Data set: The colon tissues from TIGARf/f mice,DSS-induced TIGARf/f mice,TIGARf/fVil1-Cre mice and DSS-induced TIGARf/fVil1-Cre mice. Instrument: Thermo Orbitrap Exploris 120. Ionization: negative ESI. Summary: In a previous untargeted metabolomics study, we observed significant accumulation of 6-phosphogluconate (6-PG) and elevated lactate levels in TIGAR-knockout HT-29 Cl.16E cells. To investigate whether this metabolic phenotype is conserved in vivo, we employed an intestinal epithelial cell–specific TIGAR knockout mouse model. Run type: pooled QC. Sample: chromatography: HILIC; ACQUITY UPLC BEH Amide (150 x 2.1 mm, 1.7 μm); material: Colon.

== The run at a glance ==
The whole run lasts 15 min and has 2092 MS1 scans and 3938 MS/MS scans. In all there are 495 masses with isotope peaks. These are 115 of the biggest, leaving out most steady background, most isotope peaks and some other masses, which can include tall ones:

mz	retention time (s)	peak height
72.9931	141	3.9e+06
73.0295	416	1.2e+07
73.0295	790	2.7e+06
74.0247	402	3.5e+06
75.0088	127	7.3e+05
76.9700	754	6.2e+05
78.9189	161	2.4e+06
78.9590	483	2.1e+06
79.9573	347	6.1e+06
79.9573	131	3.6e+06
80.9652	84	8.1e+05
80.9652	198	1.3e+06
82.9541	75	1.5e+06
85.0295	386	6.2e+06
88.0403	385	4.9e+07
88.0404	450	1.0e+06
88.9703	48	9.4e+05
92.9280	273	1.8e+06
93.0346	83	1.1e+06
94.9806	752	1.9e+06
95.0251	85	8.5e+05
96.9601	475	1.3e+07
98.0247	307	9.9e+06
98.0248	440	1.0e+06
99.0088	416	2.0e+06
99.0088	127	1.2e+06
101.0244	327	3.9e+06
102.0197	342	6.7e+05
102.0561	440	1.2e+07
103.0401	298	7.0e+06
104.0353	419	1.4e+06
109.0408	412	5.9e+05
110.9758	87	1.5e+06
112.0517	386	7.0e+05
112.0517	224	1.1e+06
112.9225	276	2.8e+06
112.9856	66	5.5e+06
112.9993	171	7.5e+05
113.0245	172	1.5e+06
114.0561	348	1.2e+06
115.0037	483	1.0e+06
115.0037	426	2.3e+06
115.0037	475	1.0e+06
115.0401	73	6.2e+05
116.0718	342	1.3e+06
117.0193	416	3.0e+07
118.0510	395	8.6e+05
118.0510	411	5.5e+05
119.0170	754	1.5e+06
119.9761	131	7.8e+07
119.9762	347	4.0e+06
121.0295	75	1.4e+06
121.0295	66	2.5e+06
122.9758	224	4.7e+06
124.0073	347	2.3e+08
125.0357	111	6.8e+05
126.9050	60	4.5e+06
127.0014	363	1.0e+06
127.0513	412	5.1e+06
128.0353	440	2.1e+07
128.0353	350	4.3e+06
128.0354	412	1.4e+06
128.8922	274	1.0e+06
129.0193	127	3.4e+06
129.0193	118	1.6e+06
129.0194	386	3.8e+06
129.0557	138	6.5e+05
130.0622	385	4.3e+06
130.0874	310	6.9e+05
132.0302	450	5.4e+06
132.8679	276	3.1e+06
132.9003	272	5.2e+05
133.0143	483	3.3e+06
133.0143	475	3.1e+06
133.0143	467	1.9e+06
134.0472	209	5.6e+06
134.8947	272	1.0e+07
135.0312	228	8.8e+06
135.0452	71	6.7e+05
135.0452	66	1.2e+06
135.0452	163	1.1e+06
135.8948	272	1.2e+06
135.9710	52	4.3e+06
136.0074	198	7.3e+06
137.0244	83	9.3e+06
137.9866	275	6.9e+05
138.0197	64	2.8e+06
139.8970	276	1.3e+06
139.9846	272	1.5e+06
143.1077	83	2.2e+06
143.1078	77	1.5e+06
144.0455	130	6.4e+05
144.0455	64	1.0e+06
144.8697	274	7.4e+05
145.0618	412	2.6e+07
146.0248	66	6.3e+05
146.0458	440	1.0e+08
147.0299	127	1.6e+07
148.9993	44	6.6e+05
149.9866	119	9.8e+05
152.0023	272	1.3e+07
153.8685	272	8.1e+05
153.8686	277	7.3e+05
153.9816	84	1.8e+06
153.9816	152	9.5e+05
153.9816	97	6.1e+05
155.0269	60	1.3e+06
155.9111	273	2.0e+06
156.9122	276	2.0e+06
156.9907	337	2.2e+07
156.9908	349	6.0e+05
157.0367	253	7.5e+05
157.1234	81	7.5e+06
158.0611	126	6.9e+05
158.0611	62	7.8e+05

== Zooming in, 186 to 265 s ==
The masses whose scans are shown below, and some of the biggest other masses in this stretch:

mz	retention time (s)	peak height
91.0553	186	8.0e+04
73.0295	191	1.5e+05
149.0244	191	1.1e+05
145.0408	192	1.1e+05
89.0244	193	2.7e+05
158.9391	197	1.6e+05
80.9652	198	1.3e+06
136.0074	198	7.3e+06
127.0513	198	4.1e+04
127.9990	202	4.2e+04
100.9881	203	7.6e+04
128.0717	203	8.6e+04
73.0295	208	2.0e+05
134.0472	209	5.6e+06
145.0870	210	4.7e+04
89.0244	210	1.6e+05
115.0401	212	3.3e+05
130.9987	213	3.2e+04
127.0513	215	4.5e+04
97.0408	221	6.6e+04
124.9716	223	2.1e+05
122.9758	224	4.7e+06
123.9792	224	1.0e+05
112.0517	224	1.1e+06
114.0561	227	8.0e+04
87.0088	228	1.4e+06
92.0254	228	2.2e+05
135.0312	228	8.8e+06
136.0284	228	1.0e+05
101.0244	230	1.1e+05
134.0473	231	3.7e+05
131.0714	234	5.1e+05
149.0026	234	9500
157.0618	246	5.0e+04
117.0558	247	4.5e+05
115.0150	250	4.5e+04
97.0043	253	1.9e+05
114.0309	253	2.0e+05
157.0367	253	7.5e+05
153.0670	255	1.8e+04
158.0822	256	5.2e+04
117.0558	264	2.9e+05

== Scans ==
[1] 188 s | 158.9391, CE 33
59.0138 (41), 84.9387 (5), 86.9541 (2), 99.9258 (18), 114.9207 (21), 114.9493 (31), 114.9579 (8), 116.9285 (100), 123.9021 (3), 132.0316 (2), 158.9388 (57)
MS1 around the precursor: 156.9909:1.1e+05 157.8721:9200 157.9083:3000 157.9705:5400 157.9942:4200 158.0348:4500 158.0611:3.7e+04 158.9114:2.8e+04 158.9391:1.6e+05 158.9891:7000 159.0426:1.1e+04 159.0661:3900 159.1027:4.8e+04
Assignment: Reads as inorganic or metal-containing ion. Confidence 0.80.

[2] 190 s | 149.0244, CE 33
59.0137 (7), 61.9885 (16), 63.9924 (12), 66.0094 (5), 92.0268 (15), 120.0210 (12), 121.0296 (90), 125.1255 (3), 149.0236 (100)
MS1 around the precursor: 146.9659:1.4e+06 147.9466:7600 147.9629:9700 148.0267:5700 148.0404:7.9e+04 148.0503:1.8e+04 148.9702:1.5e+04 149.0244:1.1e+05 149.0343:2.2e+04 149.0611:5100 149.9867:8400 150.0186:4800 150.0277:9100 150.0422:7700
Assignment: Ion formula C8H5O3-; adduct and structure open. Confidence 0.96.

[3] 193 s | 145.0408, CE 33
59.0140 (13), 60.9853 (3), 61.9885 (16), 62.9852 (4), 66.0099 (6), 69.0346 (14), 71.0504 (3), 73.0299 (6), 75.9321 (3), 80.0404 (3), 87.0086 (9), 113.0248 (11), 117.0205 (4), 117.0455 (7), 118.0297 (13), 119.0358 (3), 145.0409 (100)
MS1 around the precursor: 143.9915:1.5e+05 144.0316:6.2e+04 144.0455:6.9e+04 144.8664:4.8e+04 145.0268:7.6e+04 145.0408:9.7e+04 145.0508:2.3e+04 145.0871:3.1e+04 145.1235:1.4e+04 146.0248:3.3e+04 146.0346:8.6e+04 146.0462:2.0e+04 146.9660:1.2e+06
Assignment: Precursor loses HCN to 118.0297, CO to 117.0455. Fragments with one fitting formula: 117.0455 C7H5N2-, 71.0504 C4H7O-, 69.0346 C4H5O-. The spectrum may be mixed.

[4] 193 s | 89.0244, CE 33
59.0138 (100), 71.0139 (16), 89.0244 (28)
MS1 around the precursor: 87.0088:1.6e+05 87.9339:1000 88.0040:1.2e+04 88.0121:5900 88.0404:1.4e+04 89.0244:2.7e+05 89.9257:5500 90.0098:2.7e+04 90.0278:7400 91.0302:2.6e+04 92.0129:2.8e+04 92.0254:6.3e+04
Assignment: Precursor loses H2O to 71.0139, CH2O to 59.0138. Peaks explained: 71.0139 C3H3O2-, 59.0138 C2H3O2-. C3H5O3-; most likely C3H6O3 as [M-H]-. No structure assigned. Confidence 0.90.
Candidates for C3H6O3 [M-H]-, with the chance of each:
18% 2-methyloxirane-2,3-diol, CC1(O)OC1O
15% Dihydroxyacetone, O=C(CO)CO
12% cyclopropane-1,1,2-triol, OC1CC1(O)O
10% Methoxyacetic acid, COCC(=O)O
45% something else

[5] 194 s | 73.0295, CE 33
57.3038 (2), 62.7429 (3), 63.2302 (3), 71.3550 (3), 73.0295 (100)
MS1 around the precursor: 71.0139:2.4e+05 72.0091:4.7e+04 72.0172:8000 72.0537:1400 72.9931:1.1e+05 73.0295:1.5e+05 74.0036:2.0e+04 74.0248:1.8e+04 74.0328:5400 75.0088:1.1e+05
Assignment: Ion formula C3H5O2-; adduct and structure open. May be an in-source fragment.

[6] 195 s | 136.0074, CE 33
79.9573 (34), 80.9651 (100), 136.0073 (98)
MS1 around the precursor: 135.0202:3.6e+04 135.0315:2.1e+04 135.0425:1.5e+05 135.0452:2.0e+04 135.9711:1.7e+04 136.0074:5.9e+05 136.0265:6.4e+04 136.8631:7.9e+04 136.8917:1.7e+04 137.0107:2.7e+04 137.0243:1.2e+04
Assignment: C3H6NO3S-; most likely C3H7NO3S as [M-H]-. No structure assigned. Confidence 0.99.
Candidates for C3H7NO3S [M-H]-, with the chance of each:
23% 3-iminopropane-1-sulfonic acid, N=CCCS(=O)(=O)O
21% (ethenylamino)methanesulfonic acid, C=CNCS(=O)(=O)O
6% 1-aminoprop-2-ene-1-sulfonic acid, C=CC(N)S(=O)(=O)O
50% something else

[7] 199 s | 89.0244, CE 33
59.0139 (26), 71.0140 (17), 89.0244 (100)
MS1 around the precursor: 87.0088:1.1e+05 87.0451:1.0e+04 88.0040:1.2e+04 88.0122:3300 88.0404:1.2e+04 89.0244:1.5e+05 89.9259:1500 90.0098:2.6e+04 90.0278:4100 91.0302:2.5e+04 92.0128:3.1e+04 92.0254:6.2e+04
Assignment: Precursor loses H2O to 71.0140, CH2O to 59.0139. Fragment formulas: 71.0140 C3H3O2-, 59.0139 C2H3O2-. [M-H]- of C3H6O3; a weak lead is Glyceraldehyde, O=CC(O)CO or something close to it. Confidence 0.53.

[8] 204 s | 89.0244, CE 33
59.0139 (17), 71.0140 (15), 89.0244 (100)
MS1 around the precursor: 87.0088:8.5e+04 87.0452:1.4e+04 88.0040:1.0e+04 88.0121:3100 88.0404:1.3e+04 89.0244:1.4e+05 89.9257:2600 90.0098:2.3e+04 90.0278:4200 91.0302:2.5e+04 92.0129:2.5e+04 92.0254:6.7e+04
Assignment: Precursor loses H2O to 71.0140, CH2O to 59.0139. Assigned ions: 71.0140 C3H3O2-, 59.0139 C2H3O2-. [M-H]- of C3H6O3; a weak lead is Glyceraldehyde, O=CC(O)CO or something close to it. Confidence 0.53.

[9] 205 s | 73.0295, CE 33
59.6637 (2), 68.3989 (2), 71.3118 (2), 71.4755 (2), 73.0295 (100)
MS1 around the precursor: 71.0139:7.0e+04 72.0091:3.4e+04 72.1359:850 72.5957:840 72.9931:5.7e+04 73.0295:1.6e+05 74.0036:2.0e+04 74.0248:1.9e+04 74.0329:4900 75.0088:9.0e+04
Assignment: Ion formula C3H5O2-; adduct and structure open. May be an in-source fragment.

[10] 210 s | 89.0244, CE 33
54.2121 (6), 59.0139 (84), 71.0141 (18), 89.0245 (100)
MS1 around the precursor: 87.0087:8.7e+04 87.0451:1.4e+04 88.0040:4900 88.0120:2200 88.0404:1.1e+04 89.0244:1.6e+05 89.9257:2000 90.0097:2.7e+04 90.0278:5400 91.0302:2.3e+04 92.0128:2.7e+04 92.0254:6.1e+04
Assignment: Precursor loses H2O to 71.0141, CH2O to 59.0139. Fragments: 71.0141 C3H3O2-, 59.0139 C2H3O2-. C3H5O3-; most likely C3H6O3 as [M-H]-. No structure assigned. Confidence 0.99. Likely class: Organooxygen compounds.
Candidates for C3H6O3 [M-H]-, with the chance of each:
25% Glyceraldehyde, O=CC(O)CO
16% 3-hydroxypropionic acid, O=C(O)CCO
5% Lactic acid, CC(O)C(=O)O
54% something else

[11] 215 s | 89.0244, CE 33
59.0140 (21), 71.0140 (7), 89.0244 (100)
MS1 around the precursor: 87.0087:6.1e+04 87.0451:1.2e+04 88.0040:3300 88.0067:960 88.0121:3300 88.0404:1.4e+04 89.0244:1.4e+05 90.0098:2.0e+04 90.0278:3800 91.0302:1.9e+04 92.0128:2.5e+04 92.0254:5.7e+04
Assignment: Precursor loses H2O to 71.0140, CH2O to 59.0140. Assigned product ions: 71.0140 C3H3O2-, 59.0140 C2H3O2-. C3H5O3-; most likely C3H6O3 as [M-H]-. No structure assigned. Confidence 0.99. Likely class: Organooxygen compounds.
Candidates for C3H6O3 [M-H]-, with the chance of each:
25% Glyceraldehyde, O=CC(O)CO
16% 3-hydroxypropionic acid, O=C(O)CCO
5% Lactic acid, CC(O)C(=O)O
54% something else

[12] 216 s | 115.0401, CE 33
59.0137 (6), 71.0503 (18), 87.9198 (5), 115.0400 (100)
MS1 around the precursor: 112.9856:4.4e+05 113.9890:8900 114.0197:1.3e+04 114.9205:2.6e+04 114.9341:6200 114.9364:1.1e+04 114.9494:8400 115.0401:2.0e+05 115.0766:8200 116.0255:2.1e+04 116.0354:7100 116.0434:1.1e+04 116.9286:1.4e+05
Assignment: Fragment formulas: 71.0503 C4H7O-, 59.0137 C2H3O2-. Ion formula C5H7O3-; adduct and structure open. Confidence 1.00.

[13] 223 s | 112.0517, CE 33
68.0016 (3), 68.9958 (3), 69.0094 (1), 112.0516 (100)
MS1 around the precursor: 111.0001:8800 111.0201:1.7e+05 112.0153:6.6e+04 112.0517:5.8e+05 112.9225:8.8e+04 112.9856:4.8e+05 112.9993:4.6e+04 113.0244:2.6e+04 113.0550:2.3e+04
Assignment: [M-H]- of C4H7N3O, probably Creatinine, CN1CC(=O)NC1=N. Confidence 0.87.
Candidates for C4H7N3O [M-H]-, with the chance of each:
87% Creatinine, CN1CC(=O)NC1=N
13% something else

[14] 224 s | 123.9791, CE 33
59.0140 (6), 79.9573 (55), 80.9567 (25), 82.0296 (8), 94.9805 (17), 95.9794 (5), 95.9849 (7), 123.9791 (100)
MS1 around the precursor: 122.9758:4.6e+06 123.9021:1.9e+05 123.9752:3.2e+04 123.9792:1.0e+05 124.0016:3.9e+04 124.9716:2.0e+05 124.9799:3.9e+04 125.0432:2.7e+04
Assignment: C2H3O4S-; most likely C2H4O4S as [M-H]-. No structure assigned. What was isolated is the M+1 isotope of that ion. Confidence 0.92. The spectrum may be mixed.

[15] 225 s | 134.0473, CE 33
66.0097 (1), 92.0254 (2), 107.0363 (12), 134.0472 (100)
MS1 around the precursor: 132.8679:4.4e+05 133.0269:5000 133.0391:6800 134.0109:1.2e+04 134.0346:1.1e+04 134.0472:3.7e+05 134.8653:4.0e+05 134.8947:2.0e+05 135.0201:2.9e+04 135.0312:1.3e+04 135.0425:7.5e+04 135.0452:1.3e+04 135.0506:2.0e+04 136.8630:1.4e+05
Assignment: Fragment formulas: 107.0363 C4H3N4-, 92.0254 C4H2N3-. C5H4N5-; most likely C5H5N5 as [M-H]-. No structure assigned. Confidence 0.99.
Candidates for C5H5N5 [M-H]-, with the chance of each:
32% Adenine, Nc1nc[nH]c2ncnc1-2
3% 1H-Pyrazolo[3,4-d]pyrimidin-4-amine, Nc1ncnc2[nH]ncc12
65% something else

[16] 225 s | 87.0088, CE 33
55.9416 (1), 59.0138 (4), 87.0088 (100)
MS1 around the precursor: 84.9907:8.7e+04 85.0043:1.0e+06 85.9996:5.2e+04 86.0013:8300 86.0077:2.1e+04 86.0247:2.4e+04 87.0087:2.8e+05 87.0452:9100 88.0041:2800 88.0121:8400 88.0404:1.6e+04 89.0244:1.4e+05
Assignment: Ion formula C3H3O3-; adduct and structure open. Confidence 0.99.
Candidates for C3H4O3 [M-H]-, with the chance of each:
11% Pyruvic acid, CC(=O)C(=O)O
89% something else

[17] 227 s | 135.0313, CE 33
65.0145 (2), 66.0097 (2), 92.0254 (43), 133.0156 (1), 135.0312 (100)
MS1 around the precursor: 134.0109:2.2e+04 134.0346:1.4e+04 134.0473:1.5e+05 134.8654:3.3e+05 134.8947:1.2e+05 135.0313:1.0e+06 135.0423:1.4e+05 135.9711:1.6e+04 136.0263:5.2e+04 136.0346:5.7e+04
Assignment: Assigned product ions: 92.0254 C4H2N3-, 65.0145 C3HN2-. Ion formula C5H3N4O-; adduct and structure open. Confidence 1.00.

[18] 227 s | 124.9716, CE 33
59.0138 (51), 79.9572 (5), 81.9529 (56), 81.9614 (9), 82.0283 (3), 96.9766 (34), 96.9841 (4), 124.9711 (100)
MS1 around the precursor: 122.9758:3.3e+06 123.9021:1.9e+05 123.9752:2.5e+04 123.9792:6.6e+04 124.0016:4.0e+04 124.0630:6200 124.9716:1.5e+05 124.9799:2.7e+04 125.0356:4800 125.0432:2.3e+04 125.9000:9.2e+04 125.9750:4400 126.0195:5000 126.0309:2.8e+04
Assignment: Reads as inorganic or metal-containing ion. Confidence 0.80.

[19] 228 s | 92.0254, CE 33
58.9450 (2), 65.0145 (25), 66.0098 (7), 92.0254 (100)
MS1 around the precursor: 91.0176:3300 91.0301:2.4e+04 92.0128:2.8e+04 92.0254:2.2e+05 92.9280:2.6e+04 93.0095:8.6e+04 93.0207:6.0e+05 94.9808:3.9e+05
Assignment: C4H2N3-; most likely C4H3N3 as [M-H]-. No structure assigned. Confidence 0.91.

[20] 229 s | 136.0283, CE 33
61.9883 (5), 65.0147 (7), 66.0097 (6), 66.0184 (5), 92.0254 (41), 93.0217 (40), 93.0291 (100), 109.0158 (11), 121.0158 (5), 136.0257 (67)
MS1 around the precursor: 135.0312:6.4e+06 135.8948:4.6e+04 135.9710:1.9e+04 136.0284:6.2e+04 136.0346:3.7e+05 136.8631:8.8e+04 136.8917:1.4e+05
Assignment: Precursor loses HNCO to 93.0217. Fragments with one fitting formula: 92.0254 C4H2N3-. The spectrum may be mixed.

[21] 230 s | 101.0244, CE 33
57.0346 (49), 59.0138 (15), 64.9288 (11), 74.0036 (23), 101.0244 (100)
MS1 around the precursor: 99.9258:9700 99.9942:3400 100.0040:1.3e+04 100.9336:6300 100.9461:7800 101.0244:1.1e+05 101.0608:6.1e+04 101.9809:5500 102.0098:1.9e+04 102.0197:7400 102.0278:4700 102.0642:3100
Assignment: Assigned product ions: 59.0138 C2H3O2-, 57.0346 C3H5O-. Ion formula C4H5O3-; adduct and structure open. Confidence 0.99.

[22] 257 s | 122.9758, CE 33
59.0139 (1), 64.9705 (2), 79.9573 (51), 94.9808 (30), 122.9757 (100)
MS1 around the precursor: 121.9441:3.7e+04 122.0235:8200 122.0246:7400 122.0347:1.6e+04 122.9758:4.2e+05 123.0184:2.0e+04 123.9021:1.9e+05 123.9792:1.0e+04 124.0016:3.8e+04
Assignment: C2H3O4S-; most likely C2H4O4S as [M-H]-. No structure assigned. Confidence 1.00.
Candidates for C2H4O4S [M-H]-, with the chance of each:
48% Sulfoacetaldehyde, O=CCS(=O)(=O)O
4% oxirane-2-sulfonic acid, O=S(=O)(O)C1CO1
48% something else

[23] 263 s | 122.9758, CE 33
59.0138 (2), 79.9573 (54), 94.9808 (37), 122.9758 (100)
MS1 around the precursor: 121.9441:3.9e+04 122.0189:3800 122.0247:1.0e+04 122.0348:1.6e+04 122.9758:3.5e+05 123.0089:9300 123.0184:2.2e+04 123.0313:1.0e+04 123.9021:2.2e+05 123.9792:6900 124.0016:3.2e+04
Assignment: C2H3O4S-; most likely C2H4O4S as [M-H]-. No structure assigned. Confidence 0.99.
Candidates for C2H4O4S [M-H]-, with the chance of each:
48% Sulfoacetaldehyde, O=CCS(=O)(=O)O
4% oxirane-2-sulfonic acid, O=S(=O)(O)C1CO1
48% something else

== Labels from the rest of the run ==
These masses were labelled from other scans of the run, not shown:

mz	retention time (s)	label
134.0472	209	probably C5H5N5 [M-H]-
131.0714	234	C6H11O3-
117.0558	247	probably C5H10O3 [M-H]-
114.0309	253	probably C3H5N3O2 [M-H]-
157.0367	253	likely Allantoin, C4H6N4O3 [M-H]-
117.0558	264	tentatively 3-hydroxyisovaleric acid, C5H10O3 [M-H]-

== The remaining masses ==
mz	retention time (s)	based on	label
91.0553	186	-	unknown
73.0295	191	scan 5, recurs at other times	probably C3H5O2- (perhaps background, or a peak's tail)
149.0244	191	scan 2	C8H5O3-
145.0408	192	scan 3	unknown
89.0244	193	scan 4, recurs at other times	probably C3H6O3 [M-H]- (perhaps background, or a peak's tail)
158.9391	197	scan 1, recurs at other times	probably an inorganic or metal-containing ion (perhaps background, or a peak's tail)
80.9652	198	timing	probably an in-source fragment of the molecule that gives 136.0074 (C3H7NO3S)
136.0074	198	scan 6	probably C3H7NO3S [M-H]-
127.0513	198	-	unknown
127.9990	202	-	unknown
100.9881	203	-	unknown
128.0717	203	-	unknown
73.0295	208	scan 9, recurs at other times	probably C3H5O2- (perhaps background, or a peak's tail)
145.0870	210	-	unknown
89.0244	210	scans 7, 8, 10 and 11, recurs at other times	tentatively Glyceraldehyde or an isomer, C3H6O3 [M-H]- (perhaps background, or a peak's tail)
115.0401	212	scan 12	C5H7O3-
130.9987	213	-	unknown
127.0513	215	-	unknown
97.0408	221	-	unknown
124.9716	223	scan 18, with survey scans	probably an isotope peak of 122.9758
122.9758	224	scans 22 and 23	probably C2H4O4S [M-H]-
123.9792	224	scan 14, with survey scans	probably an isotope peak of 122.9758
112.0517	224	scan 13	likely Creatinine, C4H7N3O [M-H]-
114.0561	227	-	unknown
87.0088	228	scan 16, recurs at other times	C3H3O3- (perhaps background, or a peak's tail)
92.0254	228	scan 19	probably C4H3N3 [M-H]-
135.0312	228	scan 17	C5H3N4O-
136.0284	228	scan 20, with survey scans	probably an isotope peak of 135.0312
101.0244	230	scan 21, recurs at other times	C4H5O3- (perhaps background, or a peak's tail)
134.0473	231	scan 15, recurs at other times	probably C5H5N5 [M-H]- (perhaps background, or a peak's tail)
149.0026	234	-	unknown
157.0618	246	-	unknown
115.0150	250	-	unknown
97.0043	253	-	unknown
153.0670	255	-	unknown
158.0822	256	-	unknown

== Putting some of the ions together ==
- At 198 s, 2 masses probably come from one molecule, C3H7NO3S: 136.0074 [M-H]- and 80.9652 fragment.